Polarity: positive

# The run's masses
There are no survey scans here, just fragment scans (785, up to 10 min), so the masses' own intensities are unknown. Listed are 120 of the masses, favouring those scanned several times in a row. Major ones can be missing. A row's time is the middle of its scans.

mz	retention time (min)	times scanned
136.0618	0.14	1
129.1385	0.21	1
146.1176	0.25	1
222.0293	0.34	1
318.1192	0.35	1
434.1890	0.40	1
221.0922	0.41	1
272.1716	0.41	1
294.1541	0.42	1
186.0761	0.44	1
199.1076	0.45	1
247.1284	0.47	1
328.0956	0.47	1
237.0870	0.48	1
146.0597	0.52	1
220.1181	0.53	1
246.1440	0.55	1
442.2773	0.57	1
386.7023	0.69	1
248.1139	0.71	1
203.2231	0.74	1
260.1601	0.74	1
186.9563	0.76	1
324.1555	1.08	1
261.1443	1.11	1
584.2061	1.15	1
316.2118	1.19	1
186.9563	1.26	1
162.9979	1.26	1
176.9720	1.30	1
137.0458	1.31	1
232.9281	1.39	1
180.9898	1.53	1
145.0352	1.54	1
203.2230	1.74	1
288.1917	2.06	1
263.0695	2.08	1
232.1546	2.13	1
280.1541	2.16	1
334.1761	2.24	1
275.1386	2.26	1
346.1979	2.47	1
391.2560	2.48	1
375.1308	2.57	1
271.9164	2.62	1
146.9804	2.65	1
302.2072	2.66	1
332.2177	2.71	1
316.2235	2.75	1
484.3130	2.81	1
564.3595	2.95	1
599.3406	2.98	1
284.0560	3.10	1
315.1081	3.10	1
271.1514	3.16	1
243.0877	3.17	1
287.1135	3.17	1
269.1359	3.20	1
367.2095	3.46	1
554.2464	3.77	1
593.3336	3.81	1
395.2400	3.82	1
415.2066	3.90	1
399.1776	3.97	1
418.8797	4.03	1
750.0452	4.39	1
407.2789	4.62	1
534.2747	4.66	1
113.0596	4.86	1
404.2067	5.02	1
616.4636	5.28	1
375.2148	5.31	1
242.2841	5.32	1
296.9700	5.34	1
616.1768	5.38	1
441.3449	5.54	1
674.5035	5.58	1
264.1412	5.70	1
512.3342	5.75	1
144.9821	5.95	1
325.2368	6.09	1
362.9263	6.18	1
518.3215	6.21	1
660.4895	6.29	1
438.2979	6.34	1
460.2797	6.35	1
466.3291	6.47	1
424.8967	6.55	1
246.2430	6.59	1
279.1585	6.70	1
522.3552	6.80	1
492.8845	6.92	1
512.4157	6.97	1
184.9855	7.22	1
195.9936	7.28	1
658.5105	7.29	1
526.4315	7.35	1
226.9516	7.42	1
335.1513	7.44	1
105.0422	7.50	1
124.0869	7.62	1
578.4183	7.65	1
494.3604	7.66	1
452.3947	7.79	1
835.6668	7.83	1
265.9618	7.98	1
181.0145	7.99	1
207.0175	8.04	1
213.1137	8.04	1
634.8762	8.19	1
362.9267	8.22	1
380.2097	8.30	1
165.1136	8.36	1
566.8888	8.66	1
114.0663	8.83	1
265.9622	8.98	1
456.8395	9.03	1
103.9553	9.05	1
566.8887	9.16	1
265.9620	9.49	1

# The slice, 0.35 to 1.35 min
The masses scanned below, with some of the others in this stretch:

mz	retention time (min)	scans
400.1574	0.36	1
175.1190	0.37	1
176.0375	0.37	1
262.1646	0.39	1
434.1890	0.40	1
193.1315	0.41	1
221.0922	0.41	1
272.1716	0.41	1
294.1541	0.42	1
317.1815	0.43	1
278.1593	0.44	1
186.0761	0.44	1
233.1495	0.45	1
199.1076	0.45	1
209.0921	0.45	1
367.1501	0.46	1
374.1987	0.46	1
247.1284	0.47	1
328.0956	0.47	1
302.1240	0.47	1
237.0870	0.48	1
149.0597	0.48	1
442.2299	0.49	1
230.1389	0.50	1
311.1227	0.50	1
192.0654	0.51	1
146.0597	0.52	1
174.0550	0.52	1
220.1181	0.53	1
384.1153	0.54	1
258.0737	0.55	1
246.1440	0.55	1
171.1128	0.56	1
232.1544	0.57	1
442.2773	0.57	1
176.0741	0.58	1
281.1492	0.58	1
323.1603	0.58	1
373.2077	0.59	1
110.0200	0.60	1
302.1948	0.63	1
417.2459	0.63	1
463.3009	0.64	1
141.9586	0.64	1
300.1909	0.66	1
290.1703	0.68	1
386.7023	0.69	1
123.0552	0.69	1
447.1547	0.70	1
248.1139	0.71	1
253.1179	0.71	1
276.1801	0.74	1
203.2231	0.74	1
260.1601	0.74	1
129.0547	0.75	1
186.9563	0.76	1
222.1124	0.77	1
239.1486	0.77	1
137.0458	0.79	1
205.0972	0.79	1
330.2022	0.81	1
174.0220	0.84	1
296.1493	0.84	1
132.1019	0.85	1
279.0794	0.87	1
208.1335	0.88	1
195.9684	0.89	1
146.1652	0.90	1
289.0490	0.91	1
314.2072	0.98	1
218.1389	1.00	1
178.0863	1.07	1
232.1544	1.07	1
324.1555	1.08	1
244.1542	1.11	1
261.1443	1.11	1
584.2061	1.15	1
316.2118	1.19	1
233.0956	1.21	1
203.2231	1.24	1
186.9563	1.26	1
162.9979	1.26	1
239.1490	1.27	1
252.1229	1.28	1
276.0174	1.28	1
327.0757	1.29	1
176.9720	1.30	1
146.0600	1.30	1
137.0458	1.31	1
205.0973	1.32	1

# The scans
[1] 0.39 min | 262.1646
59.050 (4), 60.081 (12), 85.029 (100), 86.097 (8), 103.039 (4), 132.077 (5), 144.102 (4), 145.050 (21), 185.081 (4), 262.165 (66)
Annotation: Fragments are those of a acylcarnitine. Mass fits CAR 5:0;O, C12H23NO5, as [M+H]+.
Peak assignments:
- 60.081 C3H10N+
- 85.029 C4H5O2+
- 86.097 C5H12N+
- 145.050 C6H9O4+
- 185.081 C9H13O4+
- 262.165 C12H24NO5+ (precursor)

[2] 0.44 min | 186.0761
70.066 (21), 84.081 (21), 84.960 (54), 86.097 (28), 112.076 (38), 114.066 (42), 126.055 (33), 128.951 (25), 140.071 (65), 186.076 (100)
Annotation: Ion formula C8H12NO4+; adduct and structure open. Estimated probability 0.98.
Peak assignments:
- 70.066 C4H8N+
- 84.081 C5H10N+
- 86.097 C5H12N+ loss of C3O4
- 112.076 C6H10NO+ loss of C2H2O3
- 126.055 C6H8NO2+ loss of C2H4O2
- 140.071 C7H10NO2+ loss of CH2O2
- 186.076 C8H12NO4+ (precursor)
Possible structures for C8H11NO4 [M+H]+ (probability):
- 1-(2-oxopropanoyl)pyrrolidine-2-carboxylic acid, CC(=O)C(=O)N1CCCC1C(=O)O, p=26%
- something else, p=74%

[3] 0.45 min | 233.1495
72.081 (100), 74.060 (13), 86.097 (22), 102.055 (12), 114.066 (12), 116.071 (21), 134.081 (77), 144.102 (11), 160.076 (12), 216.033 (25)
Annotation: C10H21N2O4+; most likely C10H20N2O4 as [M+H]+. No structure assigned. Estimated probability 0.93. Class: Carboxylic acids and derivatives.
Peak assignments:
- 72.081 C4H10N+
- 74.060 C3H8NO+
- 86.097 C5H12N+
- 102.055 C4H8NO2+
- 116.071 C5H10NO2+
- 134.081 C5H12NO3+ loss of C5H9NO
- 144.102 C7H14NO2+ loss of C3H7NO2
Possible structures for C10H20N2O4 [M+H]+ (probability):
- COC(=O)C(NC(=O)C(N)C(C)C)C(C)O (in silico), p=20%
- something else, p=80%

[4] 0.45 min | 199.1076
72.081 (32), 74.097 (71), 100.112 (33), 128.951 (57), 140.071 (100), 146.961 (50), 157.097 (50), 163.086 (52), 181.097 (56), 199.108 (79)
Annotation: Ion formula C9H15N2O3+; adduct and structure open. Estimated probability 0.98.
Peak assignments:
- 72.081 C4H10N+
- 74.097 C4H12N+
- 100.112 C6H14N+ loss of C3HNO3
- 140.071 C7H10NO2+ loss of C2H5NO
- 157.097 C7H13N2O2+ loss of C2H2O
- 163.086 C9H11N2O+ loss of 2 H2O
- 181.097 C9H13N2O2+ loss of H2O
- 199.108 C9H15N2O3+ (precursor)

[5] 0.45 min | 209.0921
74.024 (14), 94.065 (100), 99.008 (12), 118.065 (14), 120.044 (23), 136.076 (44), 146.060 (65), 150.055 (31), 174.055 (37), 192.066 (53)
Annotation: Level 2: Kynurenine | C10H12N2O3 | [M+H]+ | O=C(O)C(N)CC(=O)c1ccccc1N. (Organic oxygen compounds > Organooxygen compounds).
Peak assignments:
- 74.024 C2H4NO2+
- 94.065 C6H8N+ (*c1ccccc1N)
- 99.008 C4H3O3+
- 118.065 C8H8N+ loss of C2H5NO3
- 120.044 C7H6NO+ (*C(=O)c1ccccc1N)
- 136.076 C8H10NO+ (*CC(=O)c1ccccc1N)
- 146.060 C9H8NO+ loss of CH5NO2
- 150.055 C8H8NO2+ loss of C2H5NO
- 174.055 C10H8NO2+ loss of H2O + NH3
- 192.066 C10H10NO3+ loss of NH3

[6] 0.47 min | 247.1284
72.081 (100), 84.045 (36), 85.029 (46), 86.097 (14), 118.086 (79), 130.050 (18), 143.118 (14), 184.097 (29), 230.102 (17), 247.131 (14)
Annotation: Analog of gamma-Glutamylleucine (CC(C)CC(NC(=O)CCC(N)C(=O)O)C(=O)O); mass difference -14.0157, -CH2. Likely C10H18N2O5, observed as [M+H]+. Reads as one CH2 fewer (demethylated form or lower homolog). The formula is firmer than the structure.
Peak assignments:
- 72.081 C4H10N+
- 84.045 C4H6NO+
- 86.097 C5H12N+
- 118.086 C5H12NO2+
- 130.050 C5H8NO3+
- 184.097 C9H14NO3+ loss of CH5NO2
- 230.102 C10H16NO5+ loss of NH3
- 247.131 C10H19N2O5+ (precursor)

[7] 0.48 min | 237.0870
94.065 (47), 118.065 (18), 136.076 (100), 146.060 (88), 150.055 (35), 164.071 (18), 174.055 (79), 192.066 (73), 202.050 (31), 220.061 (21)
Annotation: Formylkynurenine, C11H12N2O4, [M+H]+, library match (level 2). SMILES NC(CC(=O)c1ccccc1NC=O)C(=O)O. (Organooxygen compounds).
Peak assignments:
- 94.065 C6H8N+
- 118.065 C8H8N+
- 136.076 C8H10NO+
- 146.060 C9H8NO+ loss of C2H5NO3
- 150.055 C8H8NO2+ (*C(=O)c1ccccc1NC=O)
- 164.071 C9H10NO2+ (*CC(=O)c1ccccc1NC=O)
- 174.055 C10H8NO2+ loss of CH5NO2
- 192.066 C10H10NO3+ loss of CH3NO
- 202.050 C11H8NO3+ loss of H2O + NH3
- 220.061 C11H10NO4+ loss of NH3

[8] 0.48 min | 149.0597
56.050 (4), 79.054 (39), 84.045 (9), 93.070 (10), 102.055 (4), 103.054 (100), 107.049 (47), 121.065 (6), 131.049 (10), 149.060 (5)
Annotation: C9H9O2+; most likely C9H8O2 as [M+H]+. No structure assigned. Estimated probability 0.99.
Peak assignments:
- 79.054 C6H7+ loss of C3H2O2
- 93.070 C7H9+ loss of C2O2
- 103.054 C8H7+ loss of CH2O2
- 107.049 C7H7O+ loss of C2H2O
- 121.065 C8H9O+ loss of CO
- 131.049 C9H7O+ loss of H2O
- 149.060 C9H9O2+ (precursor)

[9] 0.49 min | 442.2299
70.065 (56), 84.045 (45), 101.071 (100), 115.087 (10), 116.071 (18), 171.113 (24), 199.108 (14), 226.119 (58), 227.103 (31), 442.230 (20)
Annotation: C19H32N5O7+; most likely C19H31N5O7 as [M+H]+. No structure assigned. Estimated probability 0.98. Class: Polypeptides.
Peak assignments:
- 70.065 C4H8N+
- 84.045 C4H6NO+
- 101.071 C4H9N2O+
- 115.087 C5H11N2O+
- 116.071 C5H10NO2+
- 171.113 C8H15N2O2+
- 199.108 C9H15N2O3+
- 226.119 C10H16N3O3+
- 227.103 C10H15N2O4+
- 442.230 C19H32N5O7+ (precursor)
Possible structures for C19H31N5O7 [M+H]+ (probability):
- CC(O)C(N)C(=O)N1CCCC1C(=O)NC(CCC(N)=O)C(=O)N1CCCC1C(=O)O (in silico), p=20%
- something else, p=80%

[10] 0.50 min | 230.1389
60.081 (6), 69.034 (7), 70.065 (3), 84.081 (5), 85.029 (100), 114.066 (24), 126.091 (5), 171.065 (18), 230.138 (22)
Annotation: Level 3: CAR 4:1 | C11H19NO4 | [M+H]+.
Peak assignments:
- 60.081 C3H10N+
- 69.034 C4H5O+
- 84.081 C5H10N+
- 85.029 C4H5O2+
- 126.091 C7H12NO+
- 171.065 C8H11O4+ loss of C3H9N
- 230.138 C11H20NO4+ (precursor)

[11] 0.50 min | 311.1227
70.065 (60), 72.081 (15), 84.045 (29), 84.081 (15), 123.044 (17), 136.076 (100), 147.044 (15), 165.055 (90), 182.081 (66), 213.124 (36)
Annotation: Level 3: C14H18N2O6 | [M+H]+ | Glutamyltyrosine or isomer | NC(CCC(O)=NC(Cc1ccc(O)cc1)C(=O)O)C(=O)O Alternative with the same formula: alpha-Glutamyl-Tyrosine (NC(CCC(=O)O)C(=O)NC(Cc1ccc(O)cc1)C(=O)O). Compound class: Carboxylic acids and derivatives.
Peak assignments:
- 84.045 C4H6NO+
- 123.044 C7H7O2+
- 136.076 C8H10NO+
- 147.044 C9H7O2+
- 165.055 C9H9O3+
- 182.081 C9H12NO3+

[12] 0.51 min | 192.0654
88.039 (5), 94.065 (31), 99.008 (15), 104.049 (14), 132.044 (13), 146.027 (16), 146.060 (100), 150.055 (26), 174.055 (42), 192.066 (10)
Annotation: Appears at about the same time as scan 5, and the two masses fit one molecule, C10H12N2O3, as [M+H]+ there and [M+H-NH3]+ here. The ion is then C10H10NO3+.
Peak assignments:
- 88.039 C3H6NO2+
- 94.065 C6H8N+ loss of C4H2O3
- 99.008 C4H3O3+ loss of C6H7N
- 104.049 C7H6N+ loss of C3H4O3
- 132.044 C8H6NO+ loss of C2H4O2
- 146.060 C9H8NO+ loss of CH2O2
- 150.055 C8H8NO2+ loss of C2H2O
- 174.055 C10H8NO2+ loss of H2O
- 192.066 C10H10NO3+ (precursor)

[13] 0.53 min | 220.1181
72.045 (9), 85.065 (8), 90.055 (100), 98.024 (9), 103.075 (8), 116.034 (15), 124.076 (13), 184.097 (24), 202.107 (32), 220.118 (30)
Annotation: Neutral formula C9H17NO5 ([M+H]+); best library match pantothenic acid, SMILES CC(C)(CO)C(O)C(=O)NCCC(=O)O. Compound class: Organic oxygen compounds / Organooxygen compounds.
Peak assignments:
- 72.045 C3H6NO+
- 85.065 C5H9O+
- 90.055 C3H8NO2+
- 98.024 C4H4NO2+
- 103.075 C5H11O2+ (*C(O)C(C)(C)CO)
- 116.034 C4H6NO3+ (*C(=O)NCCC(=O)O)
- 124.076 C7H10NO+
- 184.097 C9H14NO3+ loss of 2 H2O
- 202.107 C9H16NO4+ loss of H2O
- 220.118 C9H18NO5+ (precursor)

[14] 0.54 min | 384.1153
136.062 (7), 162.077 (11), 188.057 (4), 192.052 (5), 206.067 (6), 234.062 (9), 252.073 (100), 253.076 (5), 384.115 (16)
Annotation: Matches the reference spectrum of S-N6-succinyladenosine. Formula C14H17N5O8, ion [M+H]+, structure O=C(O)CC(Nc1ncnc2c1ncn2C1OC(CO)C(O)C1O)C(=O)O. Belongs to Purine nucleosides.
Peak assignments:
- 136.062 C5H6N5+ protonated adenine
- 162.077 C7H8N5+
- 188.057 C8H6N5O+
- 192.052 C7H6N5O2+
- 206.067 C8H8N5O2+
- 234.062 C9H8N5O3+
- 252.073 C9H10N5O4+ (*n1cnc2c(NC(CC(=O)O)C(=O)O)ncnc21)
- 384.115 C14H18N5O8+ (precursor)

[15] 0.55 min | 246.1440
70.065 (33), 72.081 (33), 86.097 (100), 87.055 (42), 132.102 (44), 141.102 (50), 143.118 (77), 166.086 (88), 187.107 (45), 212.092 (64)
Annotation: C10H20N3O4+; most likely C10H19N3O4 as [M+H]+. No structure assigned. Estimated probability 0.98. Class: Carboxylic acids and derivatives.
Peak assignments:
- 70.065 C4H8N+
- 72.081 C4H10N+
- 86.097 C5H12N+
- 87.055 C3H7N2O+
- 132.102 C6H14NO2+
- 141.102 C7H13N2O+
- 143.118 C7H15N2O+
- 166.086 C9H12NO2+
- 187.107 C8H15N2O3+ loss of C2H5NO

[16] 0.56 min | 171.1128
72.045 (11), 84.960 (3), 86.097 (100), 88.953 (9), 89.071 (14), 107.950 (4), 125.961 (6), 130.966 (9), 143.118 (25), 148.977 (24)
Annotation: Ion formula C8H15N2O2+; adduct and structure open. Estimated probability 1.00.
Peak assignments:
- 72.045 C3H6NO+ loss of C5H9NO
- 86.097 C5H12N+ loss of C3H3NO2
- 89.071 C3H9N2O+ loss of C5H6O
- 143.118 C7H15N2O+ loss of CO
Possible structures for C8H14N2O2 [M+H]+ (probability):
- 2-methyl-5-propan-2-yl-2,5-dihydropyrazine-3,6-diol, CC1N=C(O)C(C(C)C)N=C1O, p=7%
- 3-(2-methylpropyl)piperazine-2,5-dione, CC(C)CC1NC(=O)CNC1=O, p=4%
- something else, p=89%

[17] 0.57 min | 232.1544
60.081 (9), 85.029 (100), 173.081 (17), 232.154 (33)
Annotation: [M]+ of CAR 4:0, C11H22NO4; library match, given at the level the spectrum supports. Belongs to acylcarnitine.
Peak assignments:
- 60.081 C3H10N+
- 85.029 C4H5O2+
- 173.081 C8H13O4+ loss of C3H9N
- 232.154 C11H22NO4+ (precursor)

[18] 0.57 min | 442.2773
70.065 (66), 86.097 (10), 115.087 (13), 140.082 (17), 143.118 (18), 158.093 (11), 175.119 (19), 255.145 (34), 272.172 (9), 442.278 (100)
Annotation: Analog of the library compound (CCC(C)C(N)C(=O)N1CCCC1C(=O)NC(CCCN=C(N)N)C(=O)O); mass difference +57.0215, +C2H3NO. That gives C19H35N7O5 ([M+H]+). The formula is firmer than the structure.
Peak assignments:
- 70.065 C4H8N+
- 86.097 C5H12N+
- 115.087 C5H11N2O+
- 140.082 C6H10N3O+
- 143.118 C7H15N2O+
- 158.093 C6H12N3O2+
- 175.119 C6H15N4O2+
- 255.145 C11H19N4O3+
- 272.172 C11H22N5O3+
- 442.278 C19H36N7O5+ (precursor)

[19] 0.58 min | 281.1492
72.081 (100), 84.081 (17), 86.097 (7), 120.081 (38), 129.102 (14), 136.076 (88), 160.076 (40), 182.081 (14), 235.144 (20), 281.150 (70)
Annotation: C14H21N2O4+; most likely C14H20N2O4 as [M+H]+. No structure assigned. Estimated probability 0.96. Class: Carboxylic acids and derivatives.
Peak assignments:
- 72.081 C4H10N+
- 84.081 C5H10N+
- 86.097 C5H12N+
- 120.081 C8H10N+
- 129.102 C6H13N2O+
- 136.076 C8H10NO+
- 160.076 C10H10NO+
- 182.081 C9H12NO3+ loss of C5H9NO
- 235.144 C13H19N2O2+ loss of CH2O2
- 281.150 C14H21N2O4+ (precursor)
Possible structures for C14H20N2O4 [M+H]+ (probability):
- Val-Tyr, CC(C)C(N)C(=O)NC(Cc1ccc(O)cc1)C(=O)O, p=17%
- Tyrosyl-Valine, CC(C)C(NC(=O)C(N)Cc1ccc(O)cc1)C(=O)O, p=4%
- something else, p=79%

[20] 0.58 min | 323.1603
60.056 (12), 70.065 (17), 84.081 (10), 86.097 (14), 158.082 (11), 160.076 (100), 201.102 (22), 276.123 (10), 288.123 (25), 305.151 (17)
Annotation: C16H23N2O5+; most likely C16H22N2O5 as [M+H]+. No structure assigned. Estimated probability 0.96.
Peak assignments:
- 70.065 C4H8N+
- 84.081 C5H10N+
- 86.097 C5H12N+
- 158.082 C7H12NO3+
- 160.076 C10H10NO+
- 201.102 C12H13N2O+
- 276.123 C15H18NO4+ loss of CH5NO
- 288.123 C16H18NO4+ loss of H2O + NH3
- 305.151 C16H21N2O4+ loss of H2O
Possible structures for C16H22N2O5 [M+H]+ (probability):
- CC1OC(NCCc2c[nH]c3ccc(O)cc23)C(O)C(O)C1O (in silico), p=7%
- CC1OC(O)C(NCCc2c[nH]c3ccc(O)cc23)C(O)C1O (in silico), p=5%
- something else, p=88%

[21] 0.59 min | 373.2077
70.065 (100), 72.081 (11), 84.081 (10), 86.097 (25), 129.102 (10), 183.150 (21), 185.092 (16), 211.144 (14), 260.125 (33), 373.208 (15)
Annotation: C16H29N4O6+; most likely C16H28N4O6 as [M+H]+. No structure assigned. Estimated probability 0.99. Class: Polypeptides.
Peak assignments:
- 70.065 C4H8N+
- 72.081 C4H10N+
- 84.081 C5H10N+
- 86.097 C5H12N+
- 129.102 C6H13N2O+
- 183.150 C10H19N2O+
- 185.092 C8H13N2O3+
- 211.144 C11H19N2O2+
- 260.125 C10H18N3O5+
- 373.208 C16H29N4O6+ (precursor)

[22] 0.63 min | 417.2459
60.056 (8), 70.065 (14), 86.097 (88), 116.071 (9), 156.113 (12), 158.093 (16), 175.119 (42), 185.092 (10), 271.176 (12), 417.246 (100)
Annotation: C17H33N6O6+; most likely C17H32N6O6 as [M+H]+. No structure assigned. Estimated probability 0.98. Class: Polypeptides.
Peak assignments:
- 70.065 C4H8N+
- 86.097 C5H12N+
- 116.071 C5H10NO2+
- 156.113 C7H14N3O+
- 158.093 C6H12N3O2+
- 175.119 C6H15N4O2+
- 185.092 C8H13N2O3+
- 271.176 C12H23N4O3+
- 417.246 C17H33N6O6+ (precursor)

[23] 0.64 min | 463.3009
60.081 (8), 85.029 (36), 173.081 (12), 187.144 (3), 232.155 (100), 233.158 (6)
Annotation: Ion formula C22H43N2O8+; adduct and structure open. Estimated probability 0.97.
Peak assignments:
- 60.081 C3H10N+
- 85.029 C4H5O2+
- 173.081 C8H13O4+
- 232.155 C11H22NO4+

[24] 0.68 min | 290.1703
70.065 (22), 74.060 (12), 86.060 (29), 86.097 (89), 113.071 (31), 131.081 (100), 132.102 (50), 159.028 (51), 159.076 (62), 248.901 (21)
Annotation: C12H24N3O5+; most likely C12H23N3O5 as [M+H]+. No structure assigned. Estimated probability 0.95. Class: Carboxylic acids and derivatives.
Peak assignments:
- 70.065 C4H8N+
- 74.060 C3H8NO+
- 86.060 C4H8NO+
- 86.097 C5H12N+
- 113.071 C5H9N2O+
- 131.081 C5H11N2O2+
- 132.102 C6H14NO2+
- 159.028 C6H7O5+
- 159.076 C6H11N2O3+
Possible structures for C12H23N3O5 [M+H]+ (probability):
- Gly-Thr-Leu, CC(C)CC(NC(=O)C(NC(=O)CN)C(C)O)C(=O)O, p=14%
- Gly-Thr-Ile, CCC(C)C(NC(=O)C(NC(=O)CN)C(C)O)C(=O)O, p=3%
- something else, p=83%

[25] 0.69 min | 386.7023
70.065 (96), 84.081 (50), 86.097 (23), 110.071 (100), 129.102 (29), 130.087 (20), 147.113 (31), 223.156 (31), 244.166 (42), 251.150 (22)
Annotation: Fragments with one fitting formula: 147.113 C6H15N2O2+, 130.087 C6H12NO2+, 129.102 C6H13N2O+, 110.071 C5H8N3+, 86.097 C5H12N+, 84.081 C5H10N+, 70.065 C4H8N+.

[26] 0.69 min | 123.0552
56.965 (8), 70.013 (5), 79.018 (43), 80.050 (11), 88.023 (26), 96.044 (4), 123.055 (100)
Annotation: C6H7N2O+; most likely C6H6N2O as [M+H]+. No structure assigned. Estimated probability 0.97. Class: Pyridines and derivatives.
Peak assignments:
- 79.018 C5H3O+ loss of CH4N2
- 80.050 C5H6N+ loss of HNCO
- 96.044 C5H6NO+ loss of HCN
- 123.055 C6H7N2O+ (precursor)
Possible structures for C6H6N2O [M+H]+ (probability):
- Nicotinamide, NC(=O)c1cccnc1, p=42%
- something else, p=58%

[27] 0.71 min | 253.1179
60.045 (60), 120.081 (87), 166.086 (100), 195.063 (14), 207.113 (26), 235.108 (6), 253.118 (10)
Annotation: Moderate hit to Ser-phe, NC(CO)C(=O)NC(Cc1ccccc1)C(=O)O; C12H16N2O4 as [M+H]+. The formula is firmer than the structure. Compound class: Organic acids and derivatives / Carboxylic acids and derivatives.
Peak assignments:
- 60.045 C2H6NO+
- 120.081 C8H10N+
- 166.086 C9H12NO2+ loss of C3H5NO2
- 207.113 C11H15N2O2+ loss of CH2O2
- 235.108 C12H15N2O3+ loss of H2O
- 253.118 C12H17N2O4+ (precursor)

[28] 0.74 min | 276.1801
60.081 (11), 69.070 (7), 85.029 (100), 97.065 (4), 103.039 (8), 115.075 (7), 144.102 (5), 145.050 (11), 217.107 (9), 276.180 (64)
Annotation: CAR 6:0;O, C13H25NO5, [M+H]+; acylcarnitine by its class-specific fragments. Only the carbons, unsaturation and extra oxygens of the chain are known.
Peak assignments:
- 60.081 C3H10N+
- 69.070 C5H9+
- 85.029 C4H5O2+
- 103.039 C4H7O3+
- 115.075 C6H11O2+
- 144.102 C7H14NO2+
- 145.050 C6H9O4+
- 217.107 C10H17O5+ loss of C3H9N
- 276.180 C13H26NO5+ (precursor)

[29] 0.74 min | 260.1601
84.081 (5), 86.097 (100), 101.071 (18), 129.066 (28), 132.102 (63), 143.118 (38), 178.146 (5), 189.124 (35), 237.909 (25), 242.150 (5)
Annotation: C11H22N3O4+; most likely C11H21N3O4 as [M+H]+. No structure assigned. Estimated probability 0.98. Class: Polypeptides.
Peak assignments:
- 84.081 C5H10N+
- 86.097 C5H12N+
- 101.071 C4H9N2O+
- 129.066 C5H9N2O2+
- 132.102 C6H14NO2+
- 143.118 C7H15N2O+
- 189.124 C8H17N2O3+ loss of C3H5NO
- 242.150 C11H20N3O3+ loss of H2O
Possible structures for C11H21N3O4 [M+H]+ (probability):
- Ala-Gly-Leu, CC(C)CC(NC(=O)CNC(=O)C(C)N)C(=O)O, p=45%
- Ala-Gly-Ile, CCC(C)C(NC(=O)CNC(=O)C(C)N)C(=O)O, p=7%
- something else, p=48%

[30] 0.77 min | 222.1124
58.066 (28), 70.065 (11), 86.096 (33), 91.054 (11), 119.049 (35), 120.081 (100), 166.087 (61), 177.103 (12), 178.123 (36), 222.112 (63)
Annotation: Level 3: C12H15NO3 | [M+H]+ | CCC(=O)NC(Cc1ccccc1)C(=O)O or isomer.
Peak assignments:
- 58.066 C3H8N+
- 70.065 C4H8N+
- 86.096 C5H12N+
- 91.054 C7H7+
- 119.049 C8H7O+
- 120.081 C8H10N+
- 166.087 C9H12NO2+ loss of C3H4O
- 178.123 C11H16NO+ loss of CO2
- 222.112 C12H16NO3+ (precursor)

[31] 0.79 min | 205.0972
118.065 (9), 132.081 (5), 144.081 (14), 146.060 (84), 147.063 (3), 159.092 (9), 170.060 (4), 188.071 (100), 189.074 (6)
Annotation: C11H12N2O2, seen as [M+H]+. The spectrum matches Tryptophan, NC(Cc1c[nH]c2ccccc12)C(=O)O (MSI level 2). Ambiguous: O=C(O)CNCc1c[nH]c2ccccc12 fits too. Compound class: Organoheterocyclic compounds > Indoles and derivatives.
Peak assignments:
- 118.065 C8H8N+ loss of C3H5NO2
- 132.081 C9H10N+ loss of C2H3NO2
- 144.081 C10H10N+ loss of CH3NO2
- 146.060 C9H8NO+ loss of C2H5NO
- 159.092 C10H11N2+ loss of CH2O2
- 170.060 C11H8NO+ loss of H2O + NH3
- 188.071 C11H10NO2+ loss of NH3

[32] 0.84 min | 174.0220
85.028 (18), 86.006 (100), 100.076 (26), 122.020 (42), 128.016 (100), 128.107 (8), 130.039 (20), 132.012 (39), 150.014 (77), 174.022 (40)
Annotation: Ion formula C6H8NO3S+; adduct and structure open. Estimated probability 0.94.
Peak assignments:
- 85.028 C4H5O2+ loss of C2H3NOS
- 86.006 C3H4NS+ loss of C3H4O3
- 128.016 C5H6NOS+ loss of CH2O2
- 132.012 C4H6NO2S+ loss of C2H2O
- 174.022 C6H8NO3S+ (precursor)
Possible structures for C6H7NO3S [M+H]+ (probability):
- 7-oxo-4-thia-1-azabicyclo[3.2.0]heptane-2-carboxylic acid, O=C(O)C1CSC2CC(=O)N21, p=17%
- CC(=O)C1=NC(C(=O)O)CS1 (in silico), p=16%
- 7-oxo-4-thia-1-azabicyclo[3.2.0]heptane-3-carboxylic acid, O=C(O)C1CN2C(=O)CC2S1, p=4%
- something else, p=63%

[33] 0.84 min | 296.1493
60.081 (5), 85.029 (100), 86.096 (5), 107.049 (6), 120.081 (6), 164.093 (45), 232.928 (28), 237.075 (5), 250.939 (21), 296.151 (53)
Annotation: Tentative composition C15H22NO5+. Estimated probability 0.56.
Peak assignments:
- 60.081 C3H10N+
- 85.029 C4H5O2+
- 86.096 C5H12N+
- 107.049 C7H7O+
- 120.081 C8H10N+
- 296.151 C15H22NO5+ (precursor)

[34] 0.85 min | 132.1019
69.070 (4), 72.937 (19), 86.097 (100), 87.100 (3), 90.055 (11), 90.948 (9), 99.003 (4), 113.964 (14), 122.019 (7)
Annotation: C6H14NO2+; most likely C6H13NO2 as [M+H]+. No structure assigned. Estimated probability 0.98. Class: Carboxylic acids and derivatives.
Peak assignments:
- 69.070 C5H9+ loss of CH5NO2
- 86.097 C5H12N+ loss of CH2O2
- 90.055 C3H8NO2+ loss of C3H6
Possible structures for C6H13NO2 [M+H]+ (probability):
- Leucine, CC(C)CC(N)C(=O)O, p=29%
- Isoleucine, CCC(C)C(N)C(=O)O, p=12%
- Norleucine, CCCCC(N)C(=O)O, p=5%
- something else, p=54%

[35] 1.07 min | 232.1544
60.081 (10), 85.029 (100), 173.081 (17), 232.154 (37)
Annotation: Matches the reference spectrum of CAR 4:0: C11H22NO4, ion [M]+. Compound class: acylcarnitine.
Peak assignments:
- 60.081 C3H10N+
- 85.029 C4H5O2+
- 173.081 C8H13O4+ loss of C3H9N
- 232.154 C11H22NO4+ (precursor)

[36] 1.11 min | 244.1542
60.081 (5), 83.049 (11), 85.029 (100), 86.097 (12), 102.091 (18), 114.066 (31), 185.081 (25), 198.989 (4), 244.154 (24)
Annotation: CAR 5:1, C12H21NO4, [M+H]+; acylcarnitine by its class-specific fragments.
Peak assignments:
- 60.081 C3H10N+
- 83.049 C5H7O+
- 85.029 C4H5O2+
- 86.097 C5H12N+
- 102.091 C5H12NO+
- 185.081 C9H13O4+ loss of C3H9N
- 244.154 C12H22NO4+ (precursor)

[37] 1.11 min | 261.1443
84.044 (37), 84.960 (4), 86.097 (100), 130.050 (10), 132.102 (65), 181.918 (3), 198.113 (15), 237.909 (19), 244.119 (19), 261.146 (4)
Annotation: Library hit: gamma-Glutamylleucine; C11H20N2O5; [M+H]+; CC(C)CC(NC(=O)CCC(N)C(=O)O)C(=O)O. Stereochemistry is not determined. Compound class: Organic acids and derivatives > Carboxylic acids and derivatives.
Peak assignments:
- 84.044 C4H6NO+
- 86.097 C5H12N+
- 130.050 C5H8NO3+
- 132.102 C6H14NO2+
- 198.113 C10H16NO3+ loss of CH5NO2
- 244.119 C11H18NO5+ loss of NH3
- 261.146 C11H21N2O5+ (precursor)

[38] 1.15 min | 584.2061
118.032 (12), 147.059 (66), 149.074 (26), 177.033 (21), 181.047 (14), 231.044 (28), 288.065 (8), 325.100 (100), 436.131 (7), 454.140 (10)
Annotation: C21H38N5O10S2+; most likely C21H37N5O10S2 as [M+H]+. No structure assigned. Estimated probability 0.92. Class: Carboxylic acids and derivatives.
Peak assignments:
- 118.032 C4H8NOS+
- 147.059 C5H11N2OS+
- 149.074 C5H13N2OS+
- 181.047 C5H13N2OS2+
- 454.140 C18H24N5O7S+
Possible structures for C21H37N5O10S2 [M+H]+ (probability):
- CC(C)(CO)C(O)C(=O)NCCC(=O)NCCSSCC(NC(=O)CCC(N)C(=O)O)C(=O)NCC(=O)O (in silico), p=20%
- something else, p=80%

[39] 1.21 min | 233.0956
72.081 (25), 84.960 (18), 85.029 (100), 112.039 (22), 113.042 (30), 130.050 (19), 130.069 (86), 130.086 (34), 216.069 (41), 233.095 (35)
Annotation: C9H17N2O3S+; most likely C9H16N2O3S as [M+H]+. No structure assigned. Estimated probability 0.97. Class: Carboxylic acids and derivatives.
Peak assignments:
- 72.081 C4H10N+
- 85.029 C4H5O2+
- 112.039 C5H6NO2+
- 113.042 C6H9S+
- 130.050 C5H8NO3+
- 130.069 C6H12NS+
- 130.086 C6H12NO2+
- 216.069 C9H14NO3S+ loss of NH3
- 233.095 C9H17N2O3S+ (precursor)
Possible structures for C9H16N2O3S [M+H]+ (probability):
- CCCC1NC(C(=O)NCC(=O)O)CS1 (in silico), p=12%
- CC(C)C1NC(C(=O)NCC(=O)O)CS1 (in silico), p=5%
- something else, p=83%

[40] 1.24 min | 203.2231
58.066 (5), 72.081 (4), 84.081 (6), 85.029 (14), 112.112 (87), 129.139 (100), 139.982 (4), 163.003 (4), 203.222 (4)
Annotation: Spermine, C10H26N4, [M+H]+, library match (level 2). SMILES NCCCNCCCCNCCCN. Compound class: Organic nitrogen compounds > Organonitrogen compounds.
Peak assignments:
- 58.066 C3H8N+
- 72.081 C4H10N+
- 84.081 C5H10N+
- 129.139 C7H17N2+ (*CCCCNCCCN)
- 203.222 C10H27N4+ (precursor)

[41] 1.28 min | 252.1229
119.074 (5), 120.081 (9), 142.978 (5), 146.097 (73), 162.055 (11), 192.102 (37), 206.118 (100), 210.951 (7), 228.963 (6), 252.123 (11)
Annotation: C13H18NO4+; most likely C13H17NO4 as [M+H]+. No structure assigned. Estimated probability 0.98. Class: Carboxylic acids and derivatives.
Peak assignments:
- 120.081 C8H10N+
- 146.097 C10H12N+
- 162.055 C9H8NO2+ loss of C4H10O2
- 192.102 C11H14NO2+ loss of C2H4O2
- 206.118 C12H16NO2+ loss of CH2O2
- 252.123 C13H18NO4+ (precursor)
Possible structures for C13H17NO4 [M+H]+ (probability):
- COC(=O)C(C)NC(Cc1ccccc1)C(=O)O (in silico), p=10%
- 1-methyl hydrogen 3-phenyl-2(s),2'(s)-iminodipropionate, COC(=O)C(Cc1ccccc1)NC(C)C(=O)O, p=8%
- CC(CC(=O)O)NC(Cc1ccccc1)C(=O)O (in silico), p=4%
- something else, p=78%

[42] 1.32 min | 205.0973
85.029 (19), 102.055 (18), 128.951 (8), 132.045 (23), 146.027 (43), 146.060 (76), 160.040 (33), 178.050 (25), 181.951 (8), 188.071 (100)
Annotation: C11H13N2O2+; most likely C11H12N2O2 as [M+H]+. No structure assigned. Estimated probability 0.95.
Peak assignments:
- 85.029 C4H5O2+
- 102.055 C4H8NO2+
- 132.045 C8H6NO+ loss of C3H7NO
- 146.060 C9H8NO+ loss of C2H5NO
- 160.040 C9H6NO2+ loss of C2H7N
- 188.071 C11H10NO2+ loss of NH3
Possible structures for C11H12N2O2 [M+H]+ (probability):
- Tryptophan, NC(Cc1c[nH]c2ccccc12)C(=O)O, p=11%
- 2-(1H-indol-3-ylmethylamino)acetic acid, O=C(O)CNCc1c[nH]c2ccccc12, p=7%
- something else, p=82%

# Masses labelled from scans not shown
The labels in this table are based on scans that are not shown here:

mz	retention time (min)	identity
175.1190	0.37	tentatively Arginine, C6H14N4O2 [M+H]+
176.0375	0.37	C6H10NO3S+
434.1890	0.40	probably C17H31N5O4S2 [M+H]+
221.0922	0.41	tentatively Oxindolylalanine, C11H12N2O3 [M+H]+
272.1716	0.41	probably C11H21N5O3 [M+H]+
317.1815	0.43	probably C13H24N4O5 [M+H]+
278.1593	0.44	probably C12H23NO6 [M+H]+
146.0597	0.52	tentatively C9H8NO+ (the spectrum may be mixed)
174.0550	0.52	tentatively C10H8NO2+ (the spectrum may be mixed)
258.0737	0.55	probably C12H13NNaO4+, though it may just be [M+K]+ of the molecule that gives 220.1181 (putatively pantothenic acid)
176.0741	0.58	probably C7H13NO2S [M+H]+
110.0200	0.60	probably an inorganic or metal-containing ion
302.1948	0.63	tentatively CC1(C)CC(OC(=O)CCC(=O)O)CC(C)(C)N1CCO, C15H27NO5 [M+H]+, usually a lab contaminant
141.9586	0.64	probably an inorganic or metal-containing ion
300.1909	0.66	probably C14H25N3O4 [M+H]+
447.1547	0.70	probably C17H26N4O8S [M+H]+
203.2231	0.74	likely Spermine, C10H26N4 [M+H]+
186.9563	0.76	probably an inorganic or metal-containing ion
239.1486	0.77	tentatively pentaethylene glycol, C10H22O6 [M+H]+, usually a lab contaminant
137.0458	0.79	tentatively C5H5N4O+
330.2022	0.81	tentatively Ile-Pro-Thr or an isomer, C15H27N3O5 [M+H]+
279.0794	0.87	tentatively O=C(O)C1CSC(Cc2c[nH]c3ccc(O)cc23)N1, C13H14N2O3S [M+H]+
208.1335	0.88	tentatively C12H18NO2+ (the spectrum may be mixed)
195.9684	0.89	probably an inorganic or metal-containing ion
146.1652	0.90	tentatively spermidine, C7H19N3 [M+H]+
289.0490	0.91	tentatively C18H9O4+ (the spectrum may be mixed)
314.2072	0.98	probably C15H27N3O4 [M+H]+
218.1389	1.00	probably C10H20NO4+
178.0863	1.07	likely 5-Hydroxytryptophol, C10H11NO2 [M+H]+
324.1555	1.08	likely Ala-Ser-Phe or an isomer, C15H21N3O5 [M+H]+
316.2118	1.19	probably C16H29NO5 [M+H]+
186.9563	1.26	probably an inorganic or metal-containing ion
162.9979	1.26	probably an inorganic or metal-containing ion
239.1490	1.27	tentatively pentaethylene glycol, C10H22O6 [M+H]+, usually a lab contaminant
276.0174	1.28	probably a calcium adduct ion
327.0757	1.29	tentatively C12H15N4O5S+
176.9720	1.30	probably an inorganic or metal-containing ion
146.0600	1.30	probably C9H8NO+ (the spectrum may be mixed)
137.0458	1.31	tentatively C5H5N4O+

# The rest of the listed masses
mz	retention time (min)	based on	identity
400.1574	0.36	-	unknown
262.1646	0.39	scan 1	CAR 5:0;O, C12H23NO5 [M+H]+
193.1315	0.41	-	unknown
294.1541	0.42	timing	probably [M+Na]+ of the molecule that gives 272.1716 (C11H21N5O3)
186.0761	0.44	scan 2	C8H12NO4+
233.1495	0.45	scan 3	probably C10H20N2O4 [M+H]+
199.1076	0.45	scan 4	C9H15N2O3+
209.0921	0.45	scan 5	putatively Kynurenine, C10H12N2O3 [M+H]+
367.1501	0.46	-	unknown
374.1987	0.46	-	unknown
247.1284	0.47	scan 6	probably C10H18N2O5 [M+H]+
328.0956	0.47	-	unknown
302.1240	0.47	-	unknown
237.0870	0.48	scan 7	putatively Formylkynurenine, C11H12N2O4 [M+H]+
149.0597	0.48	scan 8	probably C9H8O2 [M+H]+
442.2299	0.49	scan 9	probably C19H31N5O7 [M+H]+
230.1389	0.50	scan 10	CAR 4:1, C11H19NO4 [M+H]+
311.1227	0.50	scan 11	tentatively Glutamyltyrosine or an isomer, C14H18N2O6 [M+H]+
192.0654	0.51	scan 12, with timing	probably [M+H-NH3]+ of the molecule that gives 209.0921 (putatively Kynurenine)
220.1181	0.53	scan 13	putatively pantothenic acid, C9H17NO5 [M+H]+
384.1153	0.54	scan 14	putatively S-N6-succinyladenosine, C14H17N5O8 [M+H]+
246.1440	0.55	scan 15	probably C10H19N3O4 [M+H]+
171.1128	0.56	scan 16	C8H15N2O2+
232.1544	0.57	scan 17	putatively CAR 4:0, C11H22NO4 [M]+
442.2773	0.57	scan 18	probably C19H35N7O5 [M+H]+
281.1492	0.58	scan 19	probably C14H20N2O4 [M+H]+
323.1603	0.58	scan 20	probably C16H22N2O5 [M+H]+
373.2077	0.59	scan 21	probably C16H28N4O6 [M+H]+
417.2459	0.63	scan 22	probably C17H32N6O6 [M+H]+
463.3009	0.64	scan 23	C22H43N2O8+
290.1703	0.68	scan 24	probably C12H23N3O5 [M+H]+
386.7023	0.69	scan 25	unknown
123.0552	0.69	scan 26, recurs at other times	probably C6H6N2O [M+H]+ (perhaps background, or a peak's tail)
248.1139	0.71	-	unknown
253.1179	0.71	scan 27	tentatively Ser-phe or an isomer, C12H16N2O4 [M+H]+
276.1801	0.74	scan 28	CAR 6:0;O, C13H25NO5 [M+H]+
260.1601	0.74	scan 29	probably C11H21N3O4 [M+H]+
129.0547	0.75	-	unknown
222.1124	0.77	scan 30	tentatively CCC(=O)NC(Cc1ccccc1)C(=O)O or an isomer, C12H15NO3 [M+H]+
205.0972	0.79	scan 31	putatively Tryptophan or an isomer, C11H12N2O2 [M+H]+
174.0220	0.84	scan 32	C6H8NO3S+
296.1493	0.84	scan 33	tentatively C15H22NO5+
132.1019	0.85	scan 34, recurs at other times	probably C6H13NO2 [M+H]+ (perhaps background, or a peak's tail)
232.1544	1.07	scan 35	putatively CAR 4:0, C11H22NO4 [M]+
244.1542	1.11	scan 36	CAR 5:1, C12H21NO4 [M+H]+
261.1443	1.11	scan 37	putatively gamma-Glutamylleucine or an isomer, C11H20N2O5 [M+H]+
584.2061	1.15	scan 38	probably C21H37N5O10S2 [M+H]+
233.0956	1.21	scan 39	probably C9H16N2O3S [M+H]+
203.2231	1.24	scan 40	putatively Spermine, C10H26N4 [M+H]+
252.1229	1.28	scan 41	probably C13H17NO4 [M+H]+
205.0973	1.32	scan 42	probably C11H12N2O2 [M+H]+

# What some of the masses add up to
- At 0.41 min, 2 masses probably come from one molecule, C11H21N5O3: 272.1716 [M+H]+ and 294.1541 [M+Na]+.
- At 0.45 min, 2 masses probably come from one molecule, putatively Kynurenine (C10H12N2O3): 209.0921 [M+H]+ and 192.0654 [M+H-NH3]+.